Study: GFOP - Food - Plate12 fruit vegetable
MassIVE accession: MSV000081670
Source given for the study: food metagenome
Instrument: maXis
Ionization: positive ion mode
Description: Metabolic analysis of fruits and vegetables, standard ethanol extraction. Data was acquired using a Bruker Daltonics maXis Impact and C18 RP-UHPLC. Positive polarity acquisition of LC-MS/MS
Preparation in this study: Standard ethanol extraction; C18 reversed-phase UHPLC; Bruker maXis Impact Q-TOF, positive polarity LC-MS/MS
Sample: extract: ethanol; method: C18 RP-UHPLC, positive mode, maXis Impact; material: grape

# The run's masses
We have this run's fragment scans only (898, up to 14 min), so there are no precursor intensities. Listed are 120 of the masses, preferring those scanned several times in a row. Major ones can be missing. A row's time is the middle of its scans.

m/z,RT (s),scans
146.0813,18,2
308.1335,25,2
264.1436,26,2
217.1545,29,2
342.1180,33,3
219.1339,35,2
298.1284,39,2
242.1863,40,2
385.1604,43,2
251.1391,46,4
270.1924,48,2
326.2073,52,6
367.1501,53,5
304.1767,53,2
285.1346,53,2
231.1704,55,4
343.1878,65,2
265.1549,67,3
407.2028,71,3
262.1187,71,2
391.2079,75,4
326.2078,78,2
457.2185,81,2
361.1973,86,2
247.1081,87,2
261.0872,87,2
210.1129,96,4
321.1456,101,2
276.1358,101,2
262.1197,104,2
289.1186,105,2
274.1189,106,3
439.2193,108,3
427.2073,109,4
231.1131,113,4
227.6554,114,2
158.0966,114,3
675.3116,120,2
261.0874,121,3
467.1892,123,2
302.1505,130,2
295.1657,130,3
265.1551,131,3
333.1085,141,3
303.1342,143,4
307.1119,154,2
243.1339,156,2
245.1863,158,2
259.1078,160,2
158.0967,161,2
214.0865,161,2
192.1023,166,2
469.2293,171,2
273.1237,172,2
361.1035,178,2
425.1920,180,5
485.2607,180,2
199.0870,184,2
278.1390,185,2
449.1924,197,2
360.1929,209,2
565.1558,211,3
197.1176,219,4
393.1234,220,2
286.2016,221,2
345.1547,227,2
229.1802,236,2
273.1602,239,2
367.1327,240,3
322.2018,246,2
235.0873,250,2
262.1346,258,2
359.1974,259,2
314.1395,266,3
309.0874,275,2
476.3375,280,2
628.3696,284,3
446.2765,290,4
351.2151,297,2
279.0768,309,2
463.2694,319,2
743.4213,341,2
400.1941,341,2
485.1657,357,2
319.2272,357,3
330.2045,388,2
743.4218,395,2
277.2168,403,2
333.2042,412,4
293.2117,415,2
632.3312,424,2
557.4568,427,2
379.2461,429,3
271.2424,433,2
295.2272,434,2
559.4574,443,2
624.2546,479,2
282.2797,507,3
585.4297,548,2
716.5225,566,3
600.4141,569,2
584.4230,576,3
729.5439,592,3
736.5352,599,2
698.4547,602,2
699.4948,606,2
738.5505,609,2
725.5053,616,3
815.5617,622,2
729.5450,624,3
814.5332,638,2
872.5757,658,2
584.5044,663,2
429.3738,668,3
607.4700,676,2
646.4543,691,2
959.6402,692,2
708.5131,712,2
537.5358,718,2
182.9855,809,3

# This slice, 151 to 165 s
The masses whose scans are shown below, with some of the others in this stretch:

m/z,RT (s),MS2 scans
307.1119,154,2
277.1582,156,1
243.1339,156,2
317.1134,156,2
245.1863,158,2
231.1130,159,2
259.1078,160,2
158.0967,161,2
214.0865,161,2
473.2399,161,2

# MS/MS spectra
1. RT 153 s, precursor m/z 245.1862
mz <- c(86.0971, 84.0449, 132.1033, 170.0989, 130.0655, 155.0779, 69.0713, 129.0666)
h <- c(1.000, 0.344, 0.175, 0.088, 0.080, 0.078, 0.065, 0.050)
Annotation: Ion C12H25N2O3+, likely [M+H]+ of C12H24N2O3; structure open. Confidence 0.96. Class: Carboxylic acids and derivatives.
Ranked candidates for C12H24N2O3 [M+H]+:
Leucylleucine, CC(C)CC(N)C(=O)NC(CC(C)C)C(=O)O, p=18%
H-Leu-Ile-OH, CCC(C)C(NC(=O)C(N)CC(C)C)C(=O)O, p=6%
Isoleucylisoleucine, CCC(C)C(N)C(=O)NC(C(=O)O)C(C)CC, p=4%
something else, p=72%
Peak assignments:
m/z 84.0449 C4H6NO+
m/z 86.0971 C5H12N+
m/z 129.0666 C5H9N2O2+
m/z 130.0655 C9H8N+

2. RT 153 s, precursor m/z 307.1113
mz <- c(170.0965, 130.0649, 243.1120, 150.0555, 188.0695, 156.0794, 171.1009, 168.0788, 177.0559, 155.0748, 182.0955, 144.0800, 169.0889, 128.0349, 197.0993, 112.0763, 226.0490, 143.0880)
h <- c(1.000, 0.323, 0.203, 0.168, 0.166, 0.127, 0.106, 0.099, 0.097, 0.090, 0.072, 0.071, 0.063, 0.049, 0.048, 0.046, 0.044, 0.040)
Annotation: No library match. Ranked ion formulas (unconfirmed): C15H19N2O3S+ 0.29. By mass alone: 170.0965 C12H12N+, 130.0649 C9H8N+. Commonly read as 130.0649 (indole methylene), though other structures fit.

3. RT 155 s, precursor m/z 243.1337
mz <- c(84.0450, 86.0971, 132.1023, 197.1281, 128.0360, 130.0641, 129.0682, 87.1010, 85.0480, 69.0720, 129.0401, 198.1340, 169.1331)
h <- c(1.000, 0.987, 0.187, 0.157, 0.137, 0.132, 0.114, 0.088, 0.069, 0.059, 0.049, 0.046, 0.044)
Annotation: Ion formula C11H19N2O4+; adduct and structure open. Confidence 1.00. Class: Carboxylic acids and derivatives.
Peak assignments:
m/z 84.0450 C4H6NO+
m/z 86.0971 C5H12N+
m/z 132.1023 C6H14NO2+
m/z 169.1331 C9H17N2O+
m/z 197.1281 C10H17N2O2+

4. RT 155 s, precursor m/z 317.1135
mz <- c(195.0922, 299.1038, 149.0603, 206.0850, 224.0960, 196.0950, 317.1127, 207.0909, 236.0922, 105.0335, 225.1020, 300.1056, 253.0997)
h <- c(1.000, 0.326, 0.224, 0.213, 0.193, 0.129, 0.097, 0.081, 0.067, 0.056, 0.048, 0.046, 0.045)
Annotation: Ion C16H17N2O5+, likely [M+H]+ of C16H16N2O5; structure open. Confidence 0.74.
Ranked candidates for C16H16N2O5 [M+H]+:
O=C(O)C(O)C(O)CC(O)c1nccc2c1[nH]c1ccccc12 (in silico), p=15%
something else, p=85%
Peak assignments:
m/z 105.0335 C7H5O+
m/z 149.0603 C9H9O2+
m/z 195.0922 C13H11N2+
m/z 206.0850 C14H10N2+•
m/z 236.0922 C12H14NO4+
m/z 299.1038 C16H15N2O4+
m/z 317.1127 C16H17N2O5+ (precursor)

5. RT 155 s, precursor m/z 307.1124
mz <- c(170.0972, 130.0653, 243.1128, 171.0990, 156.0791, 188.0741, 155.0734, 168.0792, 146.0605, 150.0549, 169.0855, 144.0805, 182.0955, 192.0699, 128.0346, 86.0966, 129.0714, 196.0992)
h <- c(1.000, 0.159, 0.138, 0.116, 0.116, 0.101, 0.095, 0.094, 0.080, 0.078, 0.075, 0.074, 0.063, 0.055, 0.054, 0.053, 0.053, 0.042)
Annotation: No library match. Formula: undetermined. By mass alone: 170.0972 C12H12N+, 144.0805 C10H10N+, 130.0653 C9H8N+, 128.0346 C5H6NO3+, 86.0966 C5H12N+. Commonly read as 130.0653 (indole methylene), though other structures fit.

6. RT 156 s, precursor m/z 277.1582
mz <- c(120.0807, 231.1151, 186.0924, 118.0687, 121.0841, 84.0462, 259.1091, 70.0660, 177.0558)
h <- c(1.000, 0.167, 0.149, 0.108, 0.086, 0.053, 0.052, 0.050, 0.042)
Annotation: Ion C12H25N2O3S+, likely [M+H]+ of C12H24N2O3S; structure open. Confidence 0.88. Class: Carboxylic acids and derivatives.
Ranked candidates for C12H24N2O3S [M+H]+:
CCC(C)C(NC(=O)C(CCSC)NC)C(=O)O (in silico), p=15%
CNC(CCSC)C(=O)NC(CC(C)C)C(=O)O (in silico), p=4%
something else, p=81%
Peak assignments:
m/z 70.0660 C4H8N+
m/z 118.0687 C5H12NS+
m/z 120.0807 C8H10N+

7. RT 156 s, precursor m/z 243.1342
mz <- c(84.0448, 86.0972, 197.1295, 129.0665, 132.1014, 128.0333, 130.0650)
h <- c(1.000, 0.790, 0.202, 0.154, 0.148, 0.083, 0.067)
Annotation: Ion formula C11H19N2O4+; adduct and structure open. Confidence 1.00. Class: Carboxylic acids and derivatives.
Peak assignments:
m/z 84.0448 C4H6NO+
m/z 86.0972 C5H12N+
m/z 129.0665 C5H9N2O2+
m/z 130.0650 C9H8N+
m/z 132.1014 C6H14NO2+
m/z 197.1295 C10H17N2O2+

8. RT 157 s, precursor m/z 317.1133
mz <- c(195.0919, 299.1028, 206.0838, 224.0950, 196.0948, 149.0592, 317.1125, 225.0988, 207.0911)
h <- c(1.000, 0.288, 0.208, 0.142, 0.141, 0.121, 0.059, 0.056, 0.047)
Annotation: Ion C16H17N2O5+, likely [M+H]+ of C16H16N2O5; structure open. Confidence 0.74.
Ranked candidates for C16H16N2O5 [M+H]+:
O=C(O)C(O)C(O)CC(O)c1nccc2c1[nH]c1ccccc12 (in silico), p=15%
something else, p=85%
Peak assignments:
m/z 149.0592 C9H9O2+
m/z 195.0919 C13H11N2+
m/z 206.0838 C14H10N2+•
m/z 224.0950 C14H12N2O+•
m/z 299.1028 C16H15N2O4+
m/z 317.1125 C16H17N2O5+ (precursor)

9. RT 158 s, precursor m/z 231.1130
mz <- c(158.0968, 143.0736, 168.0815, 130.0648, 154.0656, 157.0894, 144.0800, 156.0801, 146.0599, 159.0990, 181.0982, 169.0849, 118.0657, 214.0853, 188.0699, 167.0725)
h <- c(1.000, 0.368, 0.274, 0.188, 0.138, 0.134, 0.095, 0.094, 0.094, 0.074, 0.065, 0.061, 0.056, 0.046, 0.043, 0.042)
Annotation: [M+H]+ of Tetrahydroharman-3-carboxylic acid (C13H14N2O2); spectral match. N1C(C(=O)O)Cc2c([nH]c3ccccc23)C1C Stereochemistry is not determined. Belongs to Harmala alkaloids.
Peak assignments:
m/z 118.0657 C8H8N+
m/z 130.0648 C9H8N+ indolylmethyl (quinolinium)
m/z 143.0736 C10H9N+•
m/z 146.0599 C9H8NO+
m/z 154.0656 C11H8N+
m/z 156.0801 C11H10N+
m/z 157.0894 C11H11N+•
m/z 158.0968 C11H12N+
m/z 168.0815 C12H10N+

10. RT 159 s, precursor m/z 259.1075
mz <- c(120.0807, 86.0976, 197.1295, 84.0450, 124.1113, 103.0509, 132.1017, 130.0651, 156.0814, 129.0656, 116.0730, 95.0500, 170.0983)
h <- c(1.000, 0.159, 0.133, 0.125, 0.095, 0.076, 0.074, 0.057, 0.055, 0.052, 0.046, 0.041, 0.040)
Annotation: Ion formula probably C14H15N2O3+. Confidence 0.51.
Peak assignments:
m/z 84.0450 C4H6NO+
m/z 95.0500 C6H7O+
m/z 103.0509 C3H7N2O2+
m/z 120.0807 C8H10N+
m/z 129.0656 C5H9N2O2+
m/z 130.0651 C9H8N+
m/z 156.0814 C11H10N+

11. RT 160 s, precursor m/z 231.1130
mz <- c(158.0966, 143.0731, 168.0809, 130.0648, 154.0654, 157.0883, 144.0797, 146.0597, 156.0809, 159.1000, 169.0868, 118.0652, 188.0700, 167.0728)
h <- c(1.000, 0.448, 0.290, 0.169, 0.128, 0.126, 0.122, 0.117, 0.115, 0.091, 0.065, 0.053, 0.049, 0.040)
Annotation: C13H14N2O2, seen as [M+H]+. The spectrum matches Tetrahydroharman-3-carboxylic acid, CC1NC(C(=O)O)Cc2c1[nH]c1ccccc21 (MSI level 2). Class: Alkaloids and derivatives / Harmala alkaloids.
Peak assignments:
m/z 118.0652 C8H8N+
m/z 130.0648 C9H8N+ indolylmethyl (quinolinium)
m/z 143.0731 C10H9N+•
m/z 146.0597 C9H8NO+
m/z 154.0654 C11H8N+
m/z 156.0809 C11H10N+
m/z 157.0883 C11H11N+•
m/z 158.0966 C11H12N+
m/z 168.0809 C12H10N+

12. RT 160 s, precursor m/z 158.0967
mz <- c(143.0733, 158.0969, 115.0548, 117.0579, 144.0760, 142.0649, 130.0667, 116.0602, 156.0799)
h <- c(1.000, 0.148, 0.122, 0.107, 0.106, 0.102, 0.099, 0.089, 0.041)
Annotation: Ion formula C11H12N+; adduct and structure open. Possibly formed in the source. Confidence 1.00.
Peak assignments:
m/z 115.0548 C9H7+
m/z 117.0579 C8H7N+•
m/z 142.0649 C10H8N+
m/z 143.0733 C10H9N+•
m/z 158.0969 C11H12N+ (precursor)

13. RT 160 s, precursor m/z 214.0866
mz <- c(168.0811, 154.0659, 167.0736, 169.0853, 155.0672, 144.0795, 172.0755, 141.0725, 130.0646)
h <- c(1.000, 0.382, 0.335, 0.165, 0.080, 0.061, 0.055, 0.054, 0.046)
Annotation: Comes out with scan 9, and the two masses fit one molecule, C13H14N2O2, as [M+H]+ there and [M+H-NH3]+ here. That would make the ion C13H12NO2+.
Ranked candidates for C13H11NO2 [M+H]+:
5-(1H-indol-3-yl)penta-2,4-dienoic acid, O=C(O)C=CC=Cc1c[nH]c2ccccc12, p=7%
2-(3H-pyrrolo[1,2-a]indol-3-yl)acetic acid, O=C(O)CC1C=Cn2c1cc1ccccc12, p=5%
something else, p=88%
Peak assignments:
m/z 130.0646 C9H8N+
m/z 154.0659 C11H8N+
m/z 167.0736 C12H9N+•
m/z 168.0811 C12H10N+
m/z 172.0755 C11H10NO+

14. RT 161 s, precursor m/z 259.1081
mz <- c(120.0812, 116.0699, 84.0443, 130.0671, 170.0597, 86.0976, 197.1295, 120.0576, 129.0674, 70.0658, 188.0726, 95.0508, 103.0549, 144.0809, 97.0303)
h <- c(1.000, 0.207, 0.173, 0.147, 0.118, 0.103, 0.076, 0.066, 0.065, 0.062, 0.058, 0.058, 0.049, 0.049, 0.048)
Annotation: Ion formula C14H15N2O3+; adduct and structure open. Confidence 0.98.
Peak assignments:
m/z 70.0658 C4H8N+
m/z 84.0443 C4H6NO+
m/z 103.0549 C8H7+
m/z 116.0699 C5H10NO2+
m/z 120.0812 C8H10N+
m/z 144.0809 C10H10N+
m/z 170.0597 C11H8NO+

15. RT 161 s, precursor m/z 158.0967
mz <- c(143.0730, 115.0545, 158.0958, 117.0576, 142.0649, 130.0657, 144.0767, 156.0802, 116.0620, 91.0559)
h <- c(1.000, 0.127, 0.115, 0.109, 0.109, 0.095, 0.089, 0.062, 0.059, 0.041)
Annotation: Ion formula C11H12N+; adduct and structure open. Possibly formed in the source. Confidence 1.00.
Peak assignments:
m/z 115.0545 C9H7+
m/z 117.0576 C8H7N+•
m/z 130.0657 C9H8N+
m/z 142.0649 C10H8N+
m/z 143.0730 C10H9N+•
m/z 158.0958 C11H12N+ (precursor)

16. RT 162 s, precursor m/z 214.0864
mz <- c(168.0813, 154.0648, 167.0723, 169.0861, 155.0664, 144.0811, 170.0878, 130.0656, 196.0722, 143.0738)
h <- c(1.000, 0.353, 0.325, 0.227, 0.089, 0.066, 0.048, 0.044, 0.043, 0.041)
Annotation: Appears at about the same time as scan 9, and together they fit one molecule, C13H14N2O2, as [M+H]+ there and [M+H-NH3]+ here. That would make the ion C13H12NO2+.
Peak assignments:
m/z 130.0656 C9H8N+
m/z 144.0811 C10H10N+
m/z 154.0648 C11H8N+
m/z 167.0723 C12H9N+•
m/z 168.0813 C12H10N+

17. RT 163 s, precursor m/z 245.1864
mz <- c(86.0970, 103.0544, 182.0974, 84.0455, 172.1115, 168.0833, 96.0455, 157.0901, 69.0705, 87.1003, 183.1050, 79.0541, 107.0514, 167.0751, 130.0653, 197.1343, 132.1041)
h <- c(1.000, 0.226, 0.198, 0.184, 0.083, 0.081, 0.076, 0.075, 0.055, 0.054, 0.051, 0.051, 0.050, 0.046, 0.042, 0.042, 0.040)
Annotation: Ion C12H25N2O3+, likely [M+H]+ of C12H24N2O3; structure open. Confidence 0.95. Class: Carboxylic acids and derivatives.
Ranked candidates for C12H24N2O3 [M+H]+:
Leucylleucine, CC(C)CC(N)C(=O)NC(CC(C)C)C(=O)O, p=18%
H-Leu-Ile-OH, CCC(C)C(NC(=O)C(N)CC(C)C)C(=O)O, p=6%
Isoleucylisoleucine, CCC(C)C(N)C(=O)NC(C(=O)O)C(C)CC, p=4%
something else, p=72%
Peak assignments:
m/z 69.0705 C5H9+
m/z 79.0541 C6H7+
m/z 84.0455 C4H6NO+
m/z 86.0970 C5H12N+
m/z 96.0455 C5H6NO+
m/z 103.0544 C8H7+
m/z 130.0653 C9H8N+

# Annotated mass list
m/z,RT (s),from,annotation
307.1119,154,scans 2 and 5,not assigned
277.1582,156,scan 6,probably C12H24N2O3S [M+H]+
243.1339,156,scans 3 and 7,C11H19N2O4+
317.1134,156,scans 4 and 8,probably C16H16N2O5 [M+H]+
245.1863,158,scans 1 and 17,probably C12H24N2O3 [M+H]+
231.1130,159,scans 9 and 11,"putatively Tetrahydroharman-3-carboxylic acid, C13H14N2O2 [M+H]+"
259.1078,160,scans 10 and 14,tentatively C14H15N2O3+
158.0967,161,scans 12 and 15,C11H12N+
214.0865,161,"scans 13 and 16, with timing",probably [M+H-NH3]+ of the molecule that gives 231.1130 (putatively Tetrahydroharman-3-carboxylic acid)
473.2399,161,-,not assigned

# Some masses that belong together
- At 159 s, 2 masses probably come from one molecule, putatively Tetrahydroharman-3-carboxylic acid (C13H14N2O2): 231.1130 [M+H]+ and 214.0865 [M+H-NH3]+.